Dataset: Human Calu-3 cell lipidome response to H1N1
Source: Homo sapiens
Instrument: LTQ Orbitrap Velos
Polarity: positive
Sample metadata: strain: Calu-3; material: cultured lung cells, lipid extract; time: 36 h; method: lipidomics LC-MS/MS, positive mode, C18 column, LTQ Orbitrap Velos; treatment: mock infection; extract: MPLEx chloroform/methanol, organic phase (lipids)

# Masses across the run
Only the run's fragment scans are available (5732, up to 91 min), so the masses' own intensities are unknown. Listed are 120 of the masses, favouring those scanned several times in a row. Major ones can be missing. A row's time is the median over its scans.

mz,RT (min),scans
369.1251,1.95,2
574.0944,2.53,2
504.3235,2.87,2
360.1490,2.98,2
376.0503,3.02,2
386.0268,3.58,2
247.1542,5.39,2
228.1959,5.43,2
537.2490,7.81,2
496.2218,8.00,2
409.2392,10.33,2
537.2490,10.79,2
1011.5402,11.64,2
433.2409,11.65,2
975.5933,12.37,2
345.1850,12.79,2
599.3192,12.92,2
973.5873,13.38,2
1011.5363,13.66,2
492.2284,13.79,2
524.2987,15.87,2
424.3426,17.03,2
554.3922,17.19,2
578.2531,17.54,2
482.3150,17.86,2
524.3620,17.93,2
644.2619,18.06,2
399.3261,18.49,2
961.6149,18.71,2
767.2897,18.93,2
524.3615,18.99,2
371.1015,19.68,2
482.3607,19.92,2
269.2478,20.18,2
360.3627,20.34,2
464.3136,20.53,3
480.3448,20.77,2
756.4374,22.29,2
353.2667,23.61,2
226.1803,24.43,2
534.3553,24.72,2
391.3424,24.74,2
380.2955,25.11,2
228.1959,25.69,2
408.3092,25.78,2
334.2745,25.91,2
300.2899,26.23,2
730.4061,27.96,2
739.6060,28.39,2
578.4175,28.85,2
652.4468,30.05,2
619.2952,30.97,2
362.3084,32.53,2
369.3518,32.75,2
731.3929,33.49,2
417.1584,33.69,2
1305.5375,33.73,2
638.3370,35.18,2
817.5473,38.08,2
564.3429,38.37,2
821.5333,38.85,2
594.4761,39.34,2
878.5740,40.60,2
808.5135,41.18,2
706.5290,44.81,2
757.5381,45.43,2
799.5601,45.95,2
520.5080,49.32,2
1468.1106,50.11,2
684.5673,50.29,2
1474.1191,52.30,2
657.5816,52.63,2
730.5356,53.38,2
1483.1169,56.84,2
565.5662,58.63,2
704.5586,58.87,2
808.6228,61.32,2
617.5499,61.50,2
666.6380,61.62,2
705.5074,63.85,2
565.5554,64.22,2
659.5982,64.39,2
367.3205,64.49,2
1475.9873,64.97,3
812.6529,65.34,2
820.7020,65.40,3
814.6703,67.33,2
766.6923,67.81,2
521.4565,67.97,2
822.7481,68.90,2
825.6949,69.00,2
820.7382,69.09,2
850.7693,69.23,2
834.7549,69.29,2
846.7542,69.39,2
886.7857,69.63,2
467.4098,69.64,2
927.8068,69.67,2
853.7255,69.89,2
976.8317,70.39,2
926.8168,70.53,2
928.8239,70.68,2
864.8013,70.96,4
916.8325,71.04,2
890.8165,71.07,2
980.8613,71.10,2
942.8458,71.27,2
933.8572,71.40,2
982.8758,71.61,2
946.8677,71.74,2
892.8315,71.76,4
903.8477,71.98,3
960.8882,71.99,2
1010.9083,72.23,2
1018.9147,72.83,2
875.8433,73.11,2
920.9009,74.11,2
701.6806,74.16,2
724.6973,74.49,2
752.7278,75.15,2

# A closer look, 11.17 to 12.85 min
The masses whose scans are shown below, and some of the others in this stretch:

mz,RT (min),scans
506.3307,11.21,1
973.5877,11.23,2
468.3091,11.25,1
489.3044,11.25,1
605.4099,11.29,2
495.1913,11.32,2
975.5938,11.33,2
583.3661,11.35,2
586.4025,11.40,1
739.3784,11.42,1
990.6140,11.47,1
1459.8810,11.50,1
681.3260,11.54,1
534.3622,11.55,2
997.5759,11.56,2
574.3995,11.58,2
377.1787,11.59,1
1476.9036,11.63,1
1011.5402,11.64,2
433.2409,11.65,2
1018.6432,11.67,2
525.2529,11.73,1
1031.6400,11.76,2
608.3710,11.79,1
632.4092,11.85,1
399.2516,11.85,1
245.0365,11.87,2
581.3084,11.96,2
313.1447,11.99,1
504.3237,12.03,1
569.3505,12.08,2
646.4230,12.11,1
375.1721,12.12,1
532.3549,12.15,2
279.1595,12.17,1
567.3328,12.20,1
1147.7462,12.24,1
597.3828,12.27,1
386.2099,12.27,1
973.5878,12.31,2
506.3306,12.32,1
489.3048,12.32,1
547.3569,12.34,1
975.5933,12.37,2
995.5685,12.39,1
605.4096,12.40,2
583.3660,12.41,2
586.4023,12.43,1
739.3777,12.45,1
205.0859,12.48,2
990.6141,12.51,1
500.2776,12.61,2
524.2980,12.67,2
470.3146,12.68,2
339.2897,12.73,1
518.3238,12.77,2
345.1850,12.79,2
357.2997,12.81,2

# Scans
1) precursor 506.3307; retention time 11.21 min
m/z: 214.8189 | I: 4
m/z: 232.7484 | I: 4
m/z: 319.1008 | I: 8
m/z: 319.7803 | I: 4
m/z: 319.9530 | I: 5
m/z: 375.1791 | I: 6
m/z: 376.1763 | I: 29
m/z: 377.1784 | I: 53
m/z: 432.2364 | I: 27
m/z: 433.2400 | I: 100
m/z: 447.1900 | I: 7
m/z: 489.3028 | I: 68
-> Mass differences fit NH3 to 489.3028. Candidate ion formulas, none certain: C29H48NO4S+ 0.35.

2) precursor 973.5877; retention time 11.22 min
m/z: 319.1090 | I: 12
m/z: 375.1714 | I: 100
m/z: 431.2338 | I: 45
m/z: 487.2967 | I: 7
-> Tentative composition C58H87O8P2+. Estimated probability 0.83.
Assigned peaks:
  375.1714: C21H28O4P+
  319.1090: C17H20O4P+

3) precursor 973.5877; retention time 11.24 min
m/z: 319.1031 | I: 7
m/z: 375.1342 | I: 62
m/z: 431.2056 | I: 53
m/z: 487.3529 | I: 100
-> Tentative composition C58H87O8P2+. This scan alone may not settle the call. Estimated probability 0.82.
Assigned peaks:
  487.3529: C27H52O5P+

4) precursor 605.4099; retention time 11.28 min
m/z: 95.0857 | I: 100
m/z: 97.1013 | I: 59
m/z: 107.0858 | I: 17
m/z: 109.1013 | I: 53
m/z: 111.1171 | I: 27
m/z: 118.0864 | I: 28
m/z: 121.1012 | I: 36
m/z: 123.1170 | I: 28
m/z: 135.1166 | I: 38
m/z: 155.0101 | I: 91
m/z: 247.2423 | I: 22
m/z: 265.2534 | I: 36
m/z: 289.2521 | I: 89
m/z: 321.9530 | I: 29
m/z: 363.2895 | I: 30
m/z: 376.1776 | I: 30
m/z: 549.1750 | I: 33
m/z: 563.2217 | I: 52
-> Fragments with one fitting formula: 135.1166 C10H15+, 123.1170 C9H15+, 121.1012 C9H13+, 118.0864 C5H12NO2+, 111.1171 C8H15+, 109.1013 C8H13+, 107.0858 C8H11+, 97.1013 C7H13+, 95.0857 C7H11+.

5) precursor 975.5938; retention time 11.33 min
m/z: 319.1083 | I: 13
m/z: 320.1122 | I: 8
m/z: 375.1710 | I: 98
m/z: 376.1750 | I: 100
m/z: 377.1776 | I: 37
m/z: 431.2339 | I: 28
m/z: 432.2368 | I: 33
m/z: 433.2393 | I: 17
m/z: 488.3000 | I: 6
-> Tentative composition C58H87O8P2+. The selected precursor is its M+2 isotope peak. Estimated probability 0.79.

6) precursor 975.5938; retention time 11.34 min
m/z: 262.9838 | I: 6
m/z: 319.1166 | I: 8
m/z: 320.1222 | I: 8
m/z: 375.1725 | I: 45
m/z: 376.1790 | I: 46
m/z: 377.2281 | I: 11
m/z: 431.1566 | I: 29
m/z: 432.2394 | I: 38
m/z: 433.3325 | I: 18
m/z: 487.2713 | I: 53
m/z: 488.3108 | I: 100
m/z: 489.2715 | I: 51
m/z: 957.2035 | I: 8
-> Tentative composition C58H87O8P2+. The selected precursor is its M+2 isotope peak. Estimated probability 0.78.

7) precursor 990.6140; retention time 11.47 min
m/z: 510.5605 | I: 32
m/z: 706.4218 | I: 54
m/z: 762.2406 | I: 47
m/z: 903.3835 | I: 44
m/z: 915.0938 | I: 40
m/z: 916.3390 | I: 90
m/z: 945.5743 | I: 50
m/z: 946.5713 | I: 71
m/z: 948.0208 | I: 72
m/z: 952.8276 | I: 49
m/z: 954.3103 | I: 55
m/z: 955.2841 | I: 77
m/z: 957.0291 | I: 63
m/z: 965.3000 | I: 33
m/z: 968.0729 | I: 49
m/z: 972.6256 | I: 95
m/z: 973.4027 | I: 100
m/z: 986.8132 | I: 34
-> Tentative composition C58H90NO8P2+. This ion alone may not settle the call. Some main peaks are unassigned, so the spectrum may be mixed.

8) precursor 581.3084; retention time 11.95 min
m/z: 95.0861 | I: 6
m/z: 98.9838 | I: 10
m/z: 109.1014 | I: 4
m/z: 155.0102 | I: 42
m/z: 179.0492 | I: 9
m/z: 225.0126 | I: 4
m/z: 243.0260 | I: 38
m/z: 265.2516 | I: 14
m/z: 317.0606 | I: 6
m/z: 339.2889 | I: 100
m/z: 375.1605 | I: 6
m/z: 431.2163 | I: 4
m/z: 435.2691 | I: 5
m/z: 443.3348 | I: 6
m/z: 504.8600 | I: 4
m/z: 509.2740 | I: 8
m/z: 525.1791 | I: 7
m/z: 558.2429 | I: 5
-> Tentative composition C27H50O11P+. Estimated probability 0.79. Class: Glycerophospholipids.
Assigned peaks:
  443.3348: C25H47O6+ (C2H3O5P lost)
  339.2889: C21H39O3+
  265.2516: C18H33O+
  243.0260: C6H12O8P+
  179.0492: C13H7O+
  155.0102: C3H8O5P+
  109.1014: C8H13+
  98.9838: H4O4P+
  95.0861: C7H11+

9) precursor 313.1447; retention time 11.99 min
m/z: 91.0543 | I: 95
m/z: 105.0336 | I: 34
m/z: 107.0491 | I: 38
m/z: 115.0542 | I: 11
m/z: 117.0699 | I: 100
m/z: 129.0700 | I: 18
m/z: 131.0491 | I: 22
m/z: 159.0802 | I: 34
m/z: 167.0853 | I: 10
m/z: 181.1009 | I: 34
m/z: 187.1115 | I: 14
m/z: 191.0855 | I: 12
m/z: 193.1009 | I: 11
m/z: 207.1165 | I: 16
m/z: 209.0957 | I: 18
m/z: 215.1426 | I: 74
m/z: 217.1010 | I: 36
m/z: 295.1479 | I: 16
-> Tentative composition C19H21O4+. Estimated probability 0.50.
Assigned peaks:
  217.1010: C17H13+
  215.1426: C15H19O+ (C4H2O3 lost)
  209.0957: C15H13O+ (C4H8O3 lost)
  207.1165: C16H15+ (C3H6O4 lost)
  193.1009: C15H13+ (C4H8O4 lost)
  191.0855: C15H11+ (C4H10O4 lost)
  187.1115: C13H15O+ (C6H6O3 lost)
  181.1009: C14H13+ (C5H8O4 lost)
  167.0853: C13H11+ (C6H10O4 lost)
  159.0802: C11H11O+ (C8H10O3 lost)
  131.0491: C9H7O+ (C10H14O3 lost)
  129.0700: C10H9+ (C9H12O4 lost)
  117.0699: C9H9+ (C10H12O4 lost)
  115.0542: C9H7+ (C10H14O4 lost)
  107.0491: C7H7O+
  105.0336: C7H5O+
  91.0543: C7H7+

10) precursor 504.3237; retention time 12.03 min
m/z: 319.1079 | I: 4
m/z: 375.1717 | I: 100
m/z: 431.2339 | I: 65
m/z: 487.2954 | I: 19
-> Tentative composition C29H47NO4P+. Estimated probability 0.59.
Assigned peaks:
  487.2954: C29H44O4P+ (NH3 lost)
  431.2339: C25H36O4P+ (C4H11N lost)
  375.1717: C21H28O4P+ (C8H19N lost)
  319.1079: C17H20O4P+ (C12H27N lost)
Ranked candidates for C29H43O4P [M+NH4]+:
  CC(C)(C)c1cc2c(c(C(C)(C)C)c1)OP(=O)(O)Oc1c(cc(C(C)(C)C)cc1C(C)(C)C)C2 (38%)
  something else (62%)

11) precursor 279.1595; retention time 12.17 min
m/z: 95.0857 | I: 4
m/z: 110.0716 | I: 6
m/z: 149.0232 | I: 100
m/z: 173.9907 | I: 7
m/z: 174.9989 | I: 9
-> Likely formula C16H22O4 ([M+H]+, ion C16H23O4+). Estimated probability 0.93. Class: Benzene and substituted derivatives. This scan alone may not settle the call.
Assigned peaks:
  149.0232: C8H5O3+ (C8H18O lost)
  95.0857: C7H11+ (C9H12O4 lost)

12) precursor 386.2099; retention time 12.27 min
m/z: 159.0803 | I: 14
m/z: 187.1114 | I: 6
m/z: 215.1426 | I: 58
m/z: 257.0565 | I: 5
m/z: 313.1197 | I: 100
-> Candidate ion formulas, none certain: C19H33NO5P+ 0.47.

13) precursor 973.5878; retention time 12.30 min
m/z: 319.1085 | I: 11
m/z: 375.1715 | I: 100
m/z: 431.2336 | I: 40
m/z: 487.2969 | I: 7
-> Tentative composition C58H87O8P2+. Estimated probability 0.83.
Assigned peaks:
  375.1715: C21H28O4P+

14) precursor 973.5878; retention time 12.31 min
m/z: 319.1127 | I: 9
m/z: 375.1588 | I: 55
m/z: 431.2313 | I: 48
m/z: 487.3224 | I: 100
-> Tentative composition C58H87O8P2+. This scan alone may not settle the call. Estimated probability 0.82.
Assigned peaks:
  487.3224: C33H43O3+
  431.2313: C18H41O7P2+
  375.1588: C24H23O4+
  319.1127: C24H15O+

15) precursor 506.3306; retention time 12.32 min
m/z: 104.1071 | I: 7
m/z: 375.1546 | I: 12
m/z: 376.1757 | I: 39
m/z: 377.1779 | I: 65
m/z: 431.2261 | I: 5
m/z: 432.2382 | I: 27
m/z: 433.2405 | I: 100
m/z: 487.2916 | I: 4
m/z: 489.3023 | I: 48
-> Tentative composition C29H47NO4P+. The selected precursor is its M+2 isotope peak.

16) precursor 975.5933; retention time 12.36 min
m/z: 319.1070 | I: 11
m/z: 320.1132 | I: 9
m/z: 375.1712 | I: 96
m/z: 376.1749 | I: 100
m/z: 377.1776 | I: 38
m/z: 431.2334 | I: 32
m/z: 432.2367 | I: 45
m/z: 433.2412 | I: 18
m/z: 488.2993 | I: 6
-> Tentative composition C58H87O8P2+. The selected precursor is its M+2 isotope peak. Estimated probability 0.78.

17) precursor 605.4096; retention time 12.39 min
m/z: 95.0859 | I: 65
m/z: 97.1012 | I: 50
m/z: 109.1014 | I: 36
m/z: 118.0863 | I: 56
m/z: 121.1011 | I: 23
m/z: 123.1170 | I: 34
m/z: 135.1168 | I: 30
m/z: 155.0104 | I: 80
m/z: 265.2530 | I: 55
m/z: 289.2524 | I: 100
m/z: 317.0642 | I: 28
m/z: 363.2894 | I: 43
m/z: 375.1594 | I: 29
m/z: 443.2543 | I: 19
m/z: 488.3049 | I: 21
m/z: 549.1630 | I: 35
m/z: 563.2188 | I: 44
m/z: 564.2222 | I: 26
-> Fragments with one fitting formula: 135.1168 C10H15+, 123.1170 C9H15+, 121.1011 C9H13+, 118.0863 C5H12NO2+, 109.1014 C8H13+, 97.1012 C7H13+, 95.0859 C7H11+.

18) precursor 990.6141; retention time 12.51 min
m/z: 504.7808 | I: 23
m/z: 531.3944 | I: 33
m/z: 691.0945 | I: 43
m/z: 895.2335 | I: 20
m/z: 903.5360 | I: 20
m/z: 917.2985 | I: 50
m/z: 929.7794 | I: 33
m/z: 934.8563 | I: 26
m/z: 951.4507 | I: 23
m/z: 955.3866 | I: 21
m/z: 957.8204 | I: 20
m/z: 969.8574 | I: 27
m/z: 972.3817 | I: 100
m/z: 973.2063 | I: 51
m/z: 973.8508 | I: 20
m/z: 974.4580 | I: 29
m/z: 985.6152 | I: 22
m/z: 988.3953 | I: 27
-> Tentative composition C58H90NO8P2+. This ion alone may not settle the call. Some main peaks are unassigned, so the spectrum may be mixed.

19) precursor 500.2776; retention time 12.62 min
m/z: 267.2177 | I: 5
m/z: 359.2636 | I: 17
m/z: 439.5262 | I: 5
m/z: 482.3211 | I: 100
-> Ion formula C25H43NO7P+; adduct and structure open. This scan alone may not settle the call. Some main peaks are unassigned, so the spectrum may be mixed.

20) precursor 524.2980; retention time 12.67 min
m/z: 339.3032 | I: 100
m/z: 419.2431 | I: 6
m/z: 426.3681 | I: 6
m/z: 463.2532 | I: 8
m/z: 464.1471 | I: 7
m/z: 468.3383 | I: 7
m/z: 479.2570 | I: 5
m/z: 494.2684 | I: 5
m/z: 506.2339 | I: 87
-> Ion formula C24H47NO9P+; adduct and structure open. This scan alone may not settle the call.

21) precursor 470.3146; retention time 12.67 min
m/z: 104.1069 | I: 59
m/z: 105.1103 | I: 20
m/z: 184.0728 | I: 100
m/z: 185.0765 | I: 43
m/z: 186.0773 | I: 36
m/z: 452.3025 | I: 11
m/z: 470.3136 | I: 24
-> Mass differences fit H2O to 452.3025. Fragments with one fitting formula: 104.1069 C5H14NO+.

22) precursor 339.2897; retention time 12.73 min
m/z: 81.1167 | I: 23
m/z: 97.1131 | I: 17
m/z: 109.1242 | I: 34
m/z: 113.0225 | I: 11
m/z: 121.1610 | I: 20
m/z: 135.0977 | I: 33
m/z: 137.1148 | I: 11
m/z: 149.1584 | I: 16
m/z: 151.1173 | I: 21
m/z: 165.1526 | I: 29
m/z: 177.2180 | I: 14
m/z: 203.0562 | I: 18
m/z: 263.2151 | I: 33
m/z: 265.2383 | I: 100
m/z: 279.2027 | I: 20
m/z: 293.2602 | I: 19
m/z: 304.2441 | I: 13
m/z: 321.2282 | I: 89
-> Ion formula C21H39O3+; adduct and structure open. This scan alone may not settle the call.

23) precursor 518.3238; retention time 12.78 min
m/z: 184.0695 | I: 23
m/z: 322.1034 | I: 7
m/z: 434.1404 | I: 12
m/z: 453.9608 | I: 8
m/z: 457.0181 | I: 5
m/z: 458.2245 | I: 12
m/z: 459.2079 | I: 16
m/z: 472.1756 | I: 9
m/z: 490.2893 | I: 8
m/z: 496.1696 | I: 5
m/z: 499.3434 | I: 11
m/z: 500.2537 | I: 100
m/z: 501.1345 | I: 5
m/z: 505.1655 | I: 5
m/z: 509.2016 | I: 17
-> Ion formula C26H49NO7P+; adduct and structure open. This scan alone may not settle the call.

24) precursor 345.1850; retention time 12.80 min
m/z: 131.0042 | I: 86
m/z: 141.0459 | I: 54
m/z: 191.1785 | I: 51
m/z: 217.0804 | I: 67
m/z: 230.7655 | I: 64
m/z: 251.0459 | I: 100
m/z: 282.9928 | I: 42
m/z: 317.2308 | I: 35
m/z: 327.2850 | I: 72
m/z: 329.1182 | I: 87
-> Tentative composition C24H25O2+. This scan alone may not settle the call.

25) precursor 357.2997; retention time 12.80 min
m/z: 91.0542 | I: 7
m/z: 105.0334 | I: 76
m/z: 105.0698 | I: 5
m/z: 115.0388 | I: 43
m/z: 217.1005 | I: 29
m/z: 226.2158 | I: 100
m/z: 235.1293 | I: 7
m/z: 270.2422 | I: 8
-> Tentative composition C21H41O4+.

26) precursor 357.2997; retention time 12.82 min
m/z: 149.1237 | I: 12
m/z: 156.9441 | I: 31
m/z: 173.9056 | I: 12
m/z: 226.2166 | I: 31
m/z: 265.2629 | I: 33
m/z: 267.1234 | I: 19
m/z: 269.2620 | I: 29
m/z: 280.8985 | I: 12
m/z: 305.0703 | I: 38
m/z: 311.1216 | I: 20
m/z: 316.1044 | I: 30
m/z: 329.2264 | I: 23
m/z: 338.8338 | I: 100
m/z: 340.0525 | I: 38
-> Tentative composition C21H41O4+. This scan alone may not settle the call. Some main peaks are unassigned, so the spectrum may be mixed.

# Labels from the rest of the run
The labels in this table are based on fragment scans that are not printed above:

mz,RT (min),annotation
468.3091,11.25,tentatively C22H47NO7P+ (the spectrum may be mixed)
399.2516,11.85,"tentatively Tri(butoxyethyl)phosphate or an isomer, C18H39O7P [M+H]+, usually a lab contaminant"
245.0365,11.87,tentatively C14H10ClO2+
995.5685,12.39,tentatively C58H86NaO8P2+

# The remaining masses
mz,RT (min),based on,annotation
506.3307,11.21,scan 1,not assigned
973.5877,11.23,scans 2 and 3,tentatively C58H87O8P2+
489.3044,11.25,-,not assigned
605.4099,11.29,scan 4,not assigned
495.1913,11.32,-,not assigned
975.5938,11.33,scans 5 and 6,perhaps an isotope peak of C58H87O8P2+
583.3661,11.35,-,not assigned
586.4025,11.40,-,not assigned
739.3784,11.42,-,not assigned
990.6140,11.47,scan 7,tentatively C58H90NO8P2+ (the spectrum may be mixed)
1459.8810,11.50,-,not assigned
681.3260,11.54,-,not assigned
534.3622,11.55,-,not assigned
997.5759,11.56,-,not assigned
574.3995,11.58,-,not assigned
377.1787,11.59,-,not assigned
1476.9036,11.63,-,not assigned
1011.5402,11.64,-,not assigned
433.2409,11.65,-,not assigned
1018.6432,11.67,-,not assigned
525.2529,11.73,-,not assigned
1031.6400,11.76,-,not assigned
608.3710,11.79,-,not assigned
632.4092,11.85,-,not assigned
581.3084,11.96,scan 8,tentatively C27H50O11P+
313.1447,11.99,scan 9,tentatively C19H21O4+
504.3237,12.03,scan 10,tentatively C29H47NO4P+
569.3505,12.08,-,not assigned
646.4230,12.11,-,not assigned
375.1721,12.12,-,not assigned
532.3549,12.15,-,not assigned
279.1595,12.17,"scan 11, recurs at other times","probably C16H22O4 [M+H]+ (perhaps background, or a peak's tail)"
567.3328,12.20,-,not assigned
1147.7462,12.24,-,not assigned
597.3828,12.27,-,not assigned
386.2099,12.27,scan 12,not assigned
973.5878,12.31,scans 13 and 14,tentatively C58H87O8P2+
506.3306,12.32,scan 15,perhaps an isotope peak of C29H47NO4P+
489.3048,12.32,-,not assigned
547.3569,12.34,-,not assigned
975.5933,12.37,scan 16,perhaps an isotope peak of C58H87O8P2+
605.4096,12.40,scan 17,not assigned
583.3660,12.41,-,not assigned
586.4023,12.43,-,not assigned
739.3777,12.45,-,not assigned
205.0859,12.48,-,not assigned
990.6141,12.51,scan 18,tentatively C58H90NO8P2+ (the spectrum may be mixed)
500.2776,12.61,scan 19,probably C25H43NO7P+ (the spectrum may be mixed)
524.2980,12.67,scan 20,probably C24H47NO9P+
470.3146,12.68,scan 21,not assigned
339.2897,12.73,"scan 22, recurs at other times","probably C21H39O3+ (perhaps background, or a peak's tail)"
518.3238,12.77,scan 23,probably C26H49NO7P+
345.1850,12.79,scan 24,tentatively C24H25O2+
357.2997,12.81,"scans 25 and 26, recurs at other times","tentatively C21H41O4+ (perhaps background, or a peak's tail)"